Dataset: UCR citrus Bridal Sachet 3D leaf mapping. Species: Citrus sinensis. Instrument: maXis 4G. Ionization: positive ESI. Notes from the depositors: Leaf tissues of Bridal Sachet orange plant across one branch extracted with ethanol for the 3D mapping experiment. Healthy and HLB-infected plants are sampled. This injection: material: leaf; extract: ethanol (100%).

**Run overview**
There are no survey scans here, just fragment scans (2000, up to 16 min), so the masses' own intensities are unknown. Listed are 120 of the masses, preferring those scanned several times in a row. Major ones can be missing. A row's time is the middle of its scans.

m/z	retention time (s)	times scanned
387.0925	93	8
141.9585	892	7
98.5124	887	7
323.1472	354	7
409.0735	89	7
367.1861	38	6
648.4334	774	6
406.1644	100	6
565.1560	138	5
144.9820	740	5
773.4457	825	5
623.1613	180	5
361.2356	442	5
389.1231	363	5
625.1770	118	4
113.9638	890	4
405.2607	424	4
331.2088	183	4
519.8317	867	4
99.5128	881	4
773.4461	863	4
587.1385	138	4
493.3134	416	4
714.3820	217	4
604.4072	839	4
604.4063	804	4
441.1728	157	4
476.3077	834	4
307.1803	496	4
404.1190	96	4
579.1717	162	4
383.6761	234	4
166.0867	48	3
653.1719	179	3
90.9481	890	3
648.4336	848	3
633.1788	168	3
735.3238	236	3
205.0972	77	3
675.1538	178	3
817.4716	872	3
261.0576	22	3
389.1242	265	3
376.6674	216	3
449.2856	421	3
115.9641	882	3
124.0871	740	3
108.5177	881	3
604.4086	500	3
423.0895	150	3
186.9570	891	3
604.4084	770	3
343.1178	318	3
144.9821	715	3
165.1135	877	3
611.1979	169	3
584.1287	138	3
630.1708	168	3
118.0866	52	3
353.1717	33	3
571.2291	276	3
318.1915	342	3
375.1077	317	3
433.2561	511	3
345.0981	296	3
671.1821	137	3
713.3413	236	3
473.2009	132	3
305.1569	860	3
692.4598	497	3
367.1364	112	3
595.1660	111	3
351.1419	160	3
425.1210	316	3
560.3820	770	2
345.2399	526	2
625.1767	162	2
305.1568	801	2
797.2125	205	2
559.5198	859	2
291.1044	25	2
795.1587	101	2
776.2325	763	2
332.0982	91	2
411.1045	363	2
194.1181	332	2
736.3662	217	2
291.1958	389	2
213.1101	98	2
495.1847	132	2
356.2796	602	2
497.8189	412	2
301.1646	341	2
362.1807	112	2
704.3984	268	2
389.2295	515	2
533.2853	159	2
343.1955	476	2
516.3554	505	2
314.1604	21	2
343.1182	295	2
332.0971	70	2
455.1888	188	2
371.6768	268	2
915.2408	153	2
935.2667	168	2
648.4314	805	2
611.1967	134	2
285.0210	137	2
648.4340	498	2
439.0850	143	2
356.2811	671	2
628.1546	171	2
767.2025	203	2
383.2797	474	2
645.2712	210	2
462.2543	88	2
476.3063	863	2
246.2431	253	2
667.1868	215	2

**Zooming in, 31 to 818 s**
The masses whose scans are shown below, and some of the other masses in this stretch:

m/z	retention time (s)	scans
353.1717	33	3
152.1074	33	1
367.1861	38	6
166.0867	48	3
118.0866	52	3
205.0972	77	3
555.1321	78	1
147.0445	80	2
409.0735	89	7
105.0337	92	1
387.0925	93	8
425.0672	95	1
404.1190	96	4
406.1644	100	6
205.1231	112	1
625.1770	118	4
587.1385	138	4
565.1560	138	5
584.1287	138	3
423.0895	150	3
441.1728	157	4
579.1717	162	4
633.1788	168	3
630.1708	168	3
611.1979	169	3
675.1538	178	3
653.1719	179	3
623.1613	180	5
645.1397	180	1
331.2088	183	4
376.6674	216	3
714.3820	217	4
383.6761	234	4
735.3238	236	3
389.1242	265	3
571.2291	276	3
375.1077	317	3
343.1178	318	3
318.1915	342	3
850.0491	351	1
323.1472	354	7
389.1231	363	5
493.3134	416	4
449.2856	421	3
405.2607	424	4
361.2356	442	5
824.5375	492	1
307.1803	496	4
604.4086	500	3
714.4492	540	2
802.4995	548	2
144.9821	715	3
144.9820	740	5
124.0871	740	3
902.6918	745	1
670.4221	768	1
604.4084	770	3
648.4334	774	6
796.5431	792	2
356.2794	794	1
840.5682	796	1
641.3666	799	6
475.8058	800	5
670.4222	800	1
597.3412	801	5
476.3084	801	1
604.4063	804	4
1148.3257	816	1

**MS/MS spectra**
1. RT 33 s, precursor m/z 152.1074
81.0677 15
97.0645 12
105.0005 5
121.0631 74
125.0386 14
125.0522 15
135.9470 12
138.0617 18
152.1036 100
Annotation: Candidate ion formulas, none certain: C9H14NO+ 0.36.

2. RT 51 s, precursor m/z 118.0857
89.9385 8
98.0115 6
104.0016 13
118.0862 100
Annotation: Best ion formula, uncertain: C5H12NO2+.

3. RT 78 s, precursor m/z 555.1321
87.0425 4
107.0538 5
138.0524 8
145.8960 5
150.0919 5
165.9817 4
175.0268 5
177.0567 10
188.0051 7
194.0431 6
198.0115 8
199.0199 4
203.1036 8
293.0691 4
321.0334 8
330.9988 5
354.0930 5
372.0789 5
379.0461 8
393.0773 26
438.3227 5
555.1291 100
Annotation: Neutral losses: C6H10O5 to 393.0773. Fragments with one fitting formula: 87.0425 C4H7O2+.

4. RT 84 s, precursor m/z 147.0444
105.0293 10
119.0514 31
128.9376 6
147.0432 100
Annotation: Best ion formula, uncertain: C9H7O2+.

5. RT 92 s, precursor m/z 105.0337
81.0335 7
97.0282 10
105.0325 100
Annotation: Best ion formula, uncertain: C7H5O+. May be an in-source fragment.

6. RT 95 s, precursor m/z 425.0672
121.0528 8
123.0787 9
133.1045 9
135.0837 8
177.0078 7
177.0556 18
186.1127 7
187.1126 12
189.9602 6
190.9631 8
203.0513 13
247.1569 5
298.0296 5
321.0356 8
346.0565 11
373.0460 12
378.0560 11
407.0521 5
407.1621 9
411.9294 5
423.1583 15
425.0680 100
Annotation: Best ion formula, uncertain: C16H18NaO12+. This ion alone may not settle the call.

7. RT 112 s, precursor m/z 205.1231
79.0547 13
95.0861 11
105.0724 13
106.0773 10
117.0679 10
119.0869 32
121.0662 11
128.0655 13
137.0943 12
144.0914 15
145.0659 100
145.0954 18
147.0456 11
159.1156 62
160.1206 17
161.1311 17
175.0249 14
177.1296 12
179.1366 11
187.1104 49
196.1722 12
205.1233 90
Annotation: Composition C13H17O2+; not identified further.

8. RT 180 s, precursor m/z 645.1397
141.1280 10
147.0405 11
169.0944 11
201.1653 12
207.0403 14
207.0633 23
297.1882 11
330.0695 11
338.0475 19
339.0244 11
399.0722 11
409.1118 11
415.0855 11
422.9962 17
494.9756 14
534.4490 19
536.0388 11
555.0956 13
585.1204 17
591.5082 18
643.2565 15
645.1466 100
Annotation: Best ion formula, uncertain: C28H30NaO16+. This scan alone may not settle the call. Estimated probability 0.79.
Fragment ions:
141.1280 C9H17O+
147.0405 C7H8NaO2+
207.0403 C12H8NaO2+
585.1204 C26H26NaO14+ loss of C2H4O2
645.1466 C28H30NaO16+ precursor

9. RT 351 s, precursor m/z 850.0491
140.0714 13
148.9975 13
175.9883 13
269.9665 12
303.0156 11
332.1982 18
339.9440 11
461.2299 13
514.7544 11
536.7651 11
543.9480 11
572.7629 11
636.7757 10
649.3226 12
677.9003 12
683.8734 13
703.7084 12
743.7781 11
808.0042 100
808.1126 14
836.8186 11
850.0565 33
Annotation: Neutral losses: C3H6 to 808.0042. Fragments with one fitting formula: 140.0714 C7H10NO2+.

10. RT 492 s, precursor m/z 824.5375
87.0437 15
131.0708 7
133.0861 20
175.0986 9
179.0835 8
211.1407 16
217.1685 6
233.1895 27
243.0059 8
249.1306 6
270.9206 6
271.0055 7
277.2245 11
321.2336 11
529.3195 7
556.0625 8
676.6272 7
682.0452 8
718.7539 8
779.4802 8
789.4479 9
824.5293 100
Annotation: Neutral losses: C2H7N to 779.4802. Fragments with one fitting formula: 87.0437 C4H7O2+.

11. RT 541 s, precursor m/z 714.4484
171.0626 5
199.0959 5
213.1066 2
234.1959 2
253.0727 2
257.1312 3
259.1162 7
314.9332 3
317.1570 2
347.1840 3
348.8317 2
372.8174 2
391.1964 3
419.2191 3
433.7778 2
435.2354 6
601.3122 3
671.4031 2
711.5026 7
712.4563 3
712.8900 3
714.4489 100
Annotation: No annotation.

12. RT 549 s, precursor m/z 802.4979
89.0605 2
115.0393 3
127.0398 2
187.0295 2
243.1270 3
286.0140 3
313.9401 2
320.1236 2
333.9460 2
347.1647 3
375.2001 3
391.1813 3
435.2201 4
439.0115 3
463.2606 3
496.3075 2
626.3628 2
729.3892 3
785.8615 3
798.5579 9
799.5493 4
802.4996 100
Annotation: Fragments with one fitting formula: 89.0605 C4H9O2+. Possible markers: 89.0605 (polyethylene glycol unit).

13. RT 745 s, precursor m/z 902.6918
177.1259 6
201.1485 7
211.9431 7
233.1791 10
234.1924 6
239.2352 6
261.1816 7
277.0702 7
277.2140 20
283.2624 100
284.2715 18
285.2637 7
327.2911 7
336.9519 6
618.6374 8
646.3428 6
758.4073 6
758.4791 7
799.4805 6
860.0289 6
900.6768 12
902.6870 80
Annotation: Best ion formula, uncertain: C50H96NO12+. Estimated probability 0.60.
Fragment ions:
177.1259 C12H17O+
201.1485 C11H21O3+
239.2352 C16H31O+
261.1816 C17H25O2+
277.0702 C14H13O6+
277.2140 C18H29O2+
283.2624 C18H35O2+
902.6870 C50H96NO12+ precursor

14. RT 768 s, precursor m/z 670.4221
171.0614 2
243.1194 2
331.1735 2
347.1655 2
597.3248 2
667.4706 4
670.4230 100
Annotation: Composition C28H64NO16+; not identified further. This ion alone may not settle the call.

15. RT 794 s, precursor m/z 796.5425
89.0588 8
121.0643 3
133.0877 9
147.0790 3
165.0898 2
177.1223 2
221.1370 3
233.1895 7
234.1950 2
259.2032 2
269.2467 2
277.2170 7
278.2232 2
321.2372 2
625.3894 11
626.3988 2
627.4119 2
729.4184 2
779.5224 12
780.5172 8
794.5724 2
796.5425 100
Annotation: Best ion formula, uncertain: C40H78NO14+. Estimated probability 0.85.
Fragment ions:
89.0588 C4H9O2+
121.0643 C8H9O+
147.0790 C10H11O+
165.0898 C10H13O2+
221.1370 C10H21O5+
233.1895 C16H25O+
259.2032 C18H27O+
269.2467 C17H33O2+
277.2170 C18H29O2+
796.5425 C40H78NO14+ precursor

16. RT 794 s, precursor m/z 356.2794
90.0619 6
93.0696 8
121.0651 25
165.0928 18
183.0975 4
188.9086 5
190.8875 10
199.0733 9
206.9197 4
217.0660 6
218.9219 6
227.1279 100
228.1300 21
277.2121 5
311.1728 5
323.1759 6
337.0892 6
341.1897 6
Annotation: Tentatively CC(C)(C)CC(C)(C)c1ccc(OCCOCCOCCO)cc1 (C20H34O4, [M+NH4]+). This scan alone may not settle the call. Estimated probability 0.58.
Candidates for C20H34O4 [M+NH4]+, with the chance of each:
58% CC(C)(C)CC(C)(C)c1ccc(OCCOCCOCCO)cc1
3% CCCCCC(C)(C)c1ccc(OCCOCCOCCO)cc1
39% none of these
Fragment ions:
93.0696 C7H9+
121.0651 C8H9O+
227.1279 C12H19O4+

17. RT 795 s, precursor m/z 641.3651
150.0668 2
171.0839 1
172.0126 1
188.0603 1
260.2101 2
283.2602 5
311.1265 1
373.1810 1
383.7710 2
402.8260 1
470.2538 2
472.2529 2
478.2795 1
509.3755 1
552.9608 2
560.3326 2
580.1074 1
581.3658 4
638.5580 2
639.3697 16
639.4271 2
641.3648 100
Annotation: Composition C32H58KO10+; not identified further. This ion alone may not settle the call.

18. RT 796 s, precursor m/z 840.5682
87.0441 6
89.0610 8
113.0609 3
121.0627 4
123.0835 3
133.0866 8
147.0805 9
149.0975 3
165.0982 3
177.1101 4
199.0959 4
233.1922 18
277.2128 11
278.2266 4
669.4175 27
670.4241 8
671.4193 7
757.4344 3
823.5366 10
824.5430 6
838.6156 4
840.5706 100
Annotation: Composition C42H82NO15+; not identified further. This scan alone may not settle the call.

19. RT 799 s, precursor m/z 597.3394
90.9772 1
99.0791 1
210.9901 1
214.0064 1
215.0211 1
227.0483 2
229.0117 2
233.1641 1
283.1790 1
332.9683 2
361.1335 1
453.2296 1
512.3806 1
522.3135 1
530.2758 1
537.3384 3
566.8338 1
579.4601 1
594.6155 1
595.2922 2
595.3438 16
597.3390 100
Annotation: Composition C30H54KO9+; not identified further. This ion alone may not settle the call.

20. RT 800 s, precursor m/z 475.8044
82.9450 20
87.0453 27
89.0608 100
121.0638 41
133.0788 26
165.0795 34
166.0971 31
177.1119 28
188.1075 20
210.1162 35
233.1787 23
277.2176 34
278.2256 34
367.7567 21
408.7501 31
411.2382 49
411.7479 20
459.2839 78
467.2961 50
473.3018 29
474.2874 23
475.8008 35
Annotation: Fragments with one fitting formula: 89.0608 C4H9O2+, 87.0453 C4H7O2+. Possible markers: 89.0608 (polyethylene glycol unit).

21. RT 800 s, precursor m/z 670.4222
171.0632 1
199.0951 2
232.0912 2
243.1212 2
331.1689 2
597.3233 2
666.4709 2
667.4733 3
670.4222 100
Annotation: Best ion formula, uncertain: C28H64NO16+. This ion alone may not settle the call. Estimated probability 0.76.
Fragment ions:
171.0632 C8H11O4+
199.0951 C10H15O4+
243.1212 C12H19O5+
331.1689 C23H23O2+
670.4222 C28H64NO16+ precursor

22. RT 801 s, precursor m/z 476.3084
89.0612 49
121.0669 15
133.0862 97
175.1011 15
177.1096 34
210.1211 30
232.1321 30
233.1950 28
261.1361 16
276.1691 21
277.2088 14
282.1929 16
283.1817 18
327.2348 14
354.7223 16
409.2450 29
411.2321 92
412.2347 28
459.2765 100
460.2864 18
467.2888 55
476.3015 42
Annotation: Best ion formula, uncertain: C20H46NO11+. This scan alone may not settle the call.

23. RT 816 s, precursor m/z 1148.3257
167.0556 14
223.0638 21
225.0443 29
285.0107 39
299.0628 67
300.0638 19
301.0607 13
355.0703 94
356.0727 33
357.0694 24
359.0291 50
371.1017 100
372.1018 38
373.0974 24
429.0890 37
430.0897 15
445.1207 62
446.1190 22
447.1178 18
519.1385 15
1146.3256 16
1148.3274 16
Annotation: Reads as siloxane background ion. Estimated probability 0.95.

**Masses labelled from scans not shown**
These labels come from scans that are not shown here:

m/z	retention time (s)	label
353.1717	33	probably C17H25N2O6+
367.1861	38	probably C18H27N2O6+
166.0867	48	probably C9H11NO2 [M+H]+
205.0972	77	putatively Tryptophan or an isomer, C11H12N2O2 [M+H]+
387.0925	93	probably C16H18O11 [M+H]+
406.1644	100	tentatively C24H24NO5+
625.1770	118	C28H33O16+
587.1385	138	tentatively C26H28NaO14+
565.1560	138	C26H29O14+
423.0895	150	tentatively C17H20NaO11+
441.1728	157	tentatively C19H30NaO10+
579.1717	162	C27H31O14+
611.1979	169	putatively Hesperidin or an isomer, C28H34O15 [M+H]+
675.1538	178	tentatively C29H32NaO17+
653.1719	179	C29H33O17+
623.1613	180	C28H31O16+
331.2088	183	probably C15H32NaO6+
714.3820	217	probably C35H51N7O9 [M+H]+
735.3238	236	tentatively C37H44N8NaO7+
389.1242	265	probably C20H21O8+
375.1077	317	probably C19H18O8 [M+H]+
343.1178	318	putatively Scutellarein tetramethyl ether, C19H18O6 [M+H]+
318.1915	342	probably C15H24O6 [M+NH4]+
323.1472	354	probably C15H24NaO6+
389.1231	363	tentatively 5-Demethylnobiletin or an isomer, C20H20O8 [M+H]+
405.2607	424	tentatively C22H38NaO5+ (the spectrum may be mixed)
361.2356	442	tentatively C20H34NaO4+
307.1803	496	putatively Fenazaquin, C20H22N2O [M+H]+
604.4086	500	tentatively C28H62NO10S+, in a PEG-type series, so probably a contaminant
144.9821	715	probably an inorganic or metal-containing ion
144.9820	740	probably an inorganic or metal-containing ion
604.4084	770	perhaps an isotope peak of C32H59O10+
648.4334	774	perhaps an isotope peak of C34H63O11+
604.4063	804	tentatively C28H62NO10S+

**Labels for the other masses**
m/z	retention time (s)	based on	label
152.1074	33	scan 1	unknown
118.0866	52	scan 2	tentatively C5H12NO2+
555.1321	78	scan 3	unknown
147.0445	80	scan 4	tentatively C9H7O2+
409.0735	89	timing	probably [M+Na]+ of the molecule that gives 387.0925 (C16H18O11)
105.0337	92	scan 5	tentatively C7H5O+
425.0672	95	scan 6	tentatively C16H18NaO12+
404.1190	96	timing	probably [M+NH4]+ of the molecule that gives 387.0925 (C16H18O11)
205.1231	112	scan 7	probably C13H17O2+
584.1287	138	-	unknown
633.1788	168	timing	probably [M+Na]+ of the molecule that gives 611.1979 (putatively Hesperidin or an isomer)
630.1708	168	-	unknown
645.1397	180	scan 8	tentatively C28H30NaO16+
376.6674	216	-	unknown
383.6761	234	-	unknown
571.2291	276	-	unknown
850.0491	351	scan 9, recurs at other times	unknown (perhaps background, or a peak's tail)
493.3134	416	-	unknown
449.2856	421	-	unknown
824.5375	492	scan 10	unknown
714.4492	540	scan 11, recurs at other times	unknown (perhaps background, or a peak's tail)
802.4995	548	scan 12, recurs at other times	unknown (perhaps background, or a peak's tail)
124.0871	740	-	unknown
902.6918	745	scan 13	tentatively C50H96NO12+
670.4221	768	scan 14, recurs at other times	probably C28H64NO16+ (perhaps background, or a peak's tail)
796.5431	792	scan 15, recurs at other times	tentatively C40H78NO14+ (perhaps background, or a peak's tail)
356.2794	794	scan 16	tentatively CC(C)(C)CC(C)(C)c1ccc(OCCOCCOCCO)cc1, C20H34O4 [M+NH4]+, usually a lab contaminant
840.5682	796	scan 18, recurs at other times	probably C42H82NO15+ (perhaps background, or a peak's tail)
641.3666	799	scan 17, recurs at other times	probably C32H58KO10+ (perhaps background, or a peak's tail)
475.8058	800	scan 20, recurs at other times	unknown (perhaps background, or a peak's tail)
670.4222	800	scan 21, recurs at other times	tentatively C28H64NO16+ (perhaps background, or a peak's tail)
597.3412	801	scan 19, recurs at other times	probably C30H54KO9+ (perhaps background, or a peak's tail)
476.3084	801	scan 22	tentatively C20H46NO11+
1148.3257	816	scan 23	probably a siloxane background ion

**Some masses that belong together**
- At 93 s, 3 masses probably come from one molecule, C16H18O11: 387.0925 [M+H]+, 409.0735 [M+Na]+ and 404.1190 [M+NH4]+.
- At 169 s, 2 masses probably come from one molecule, putatively Hesperidin or an isomer (C28H34O15): 611.1979 [M+H]+ and 633.1788 [M+Na]+.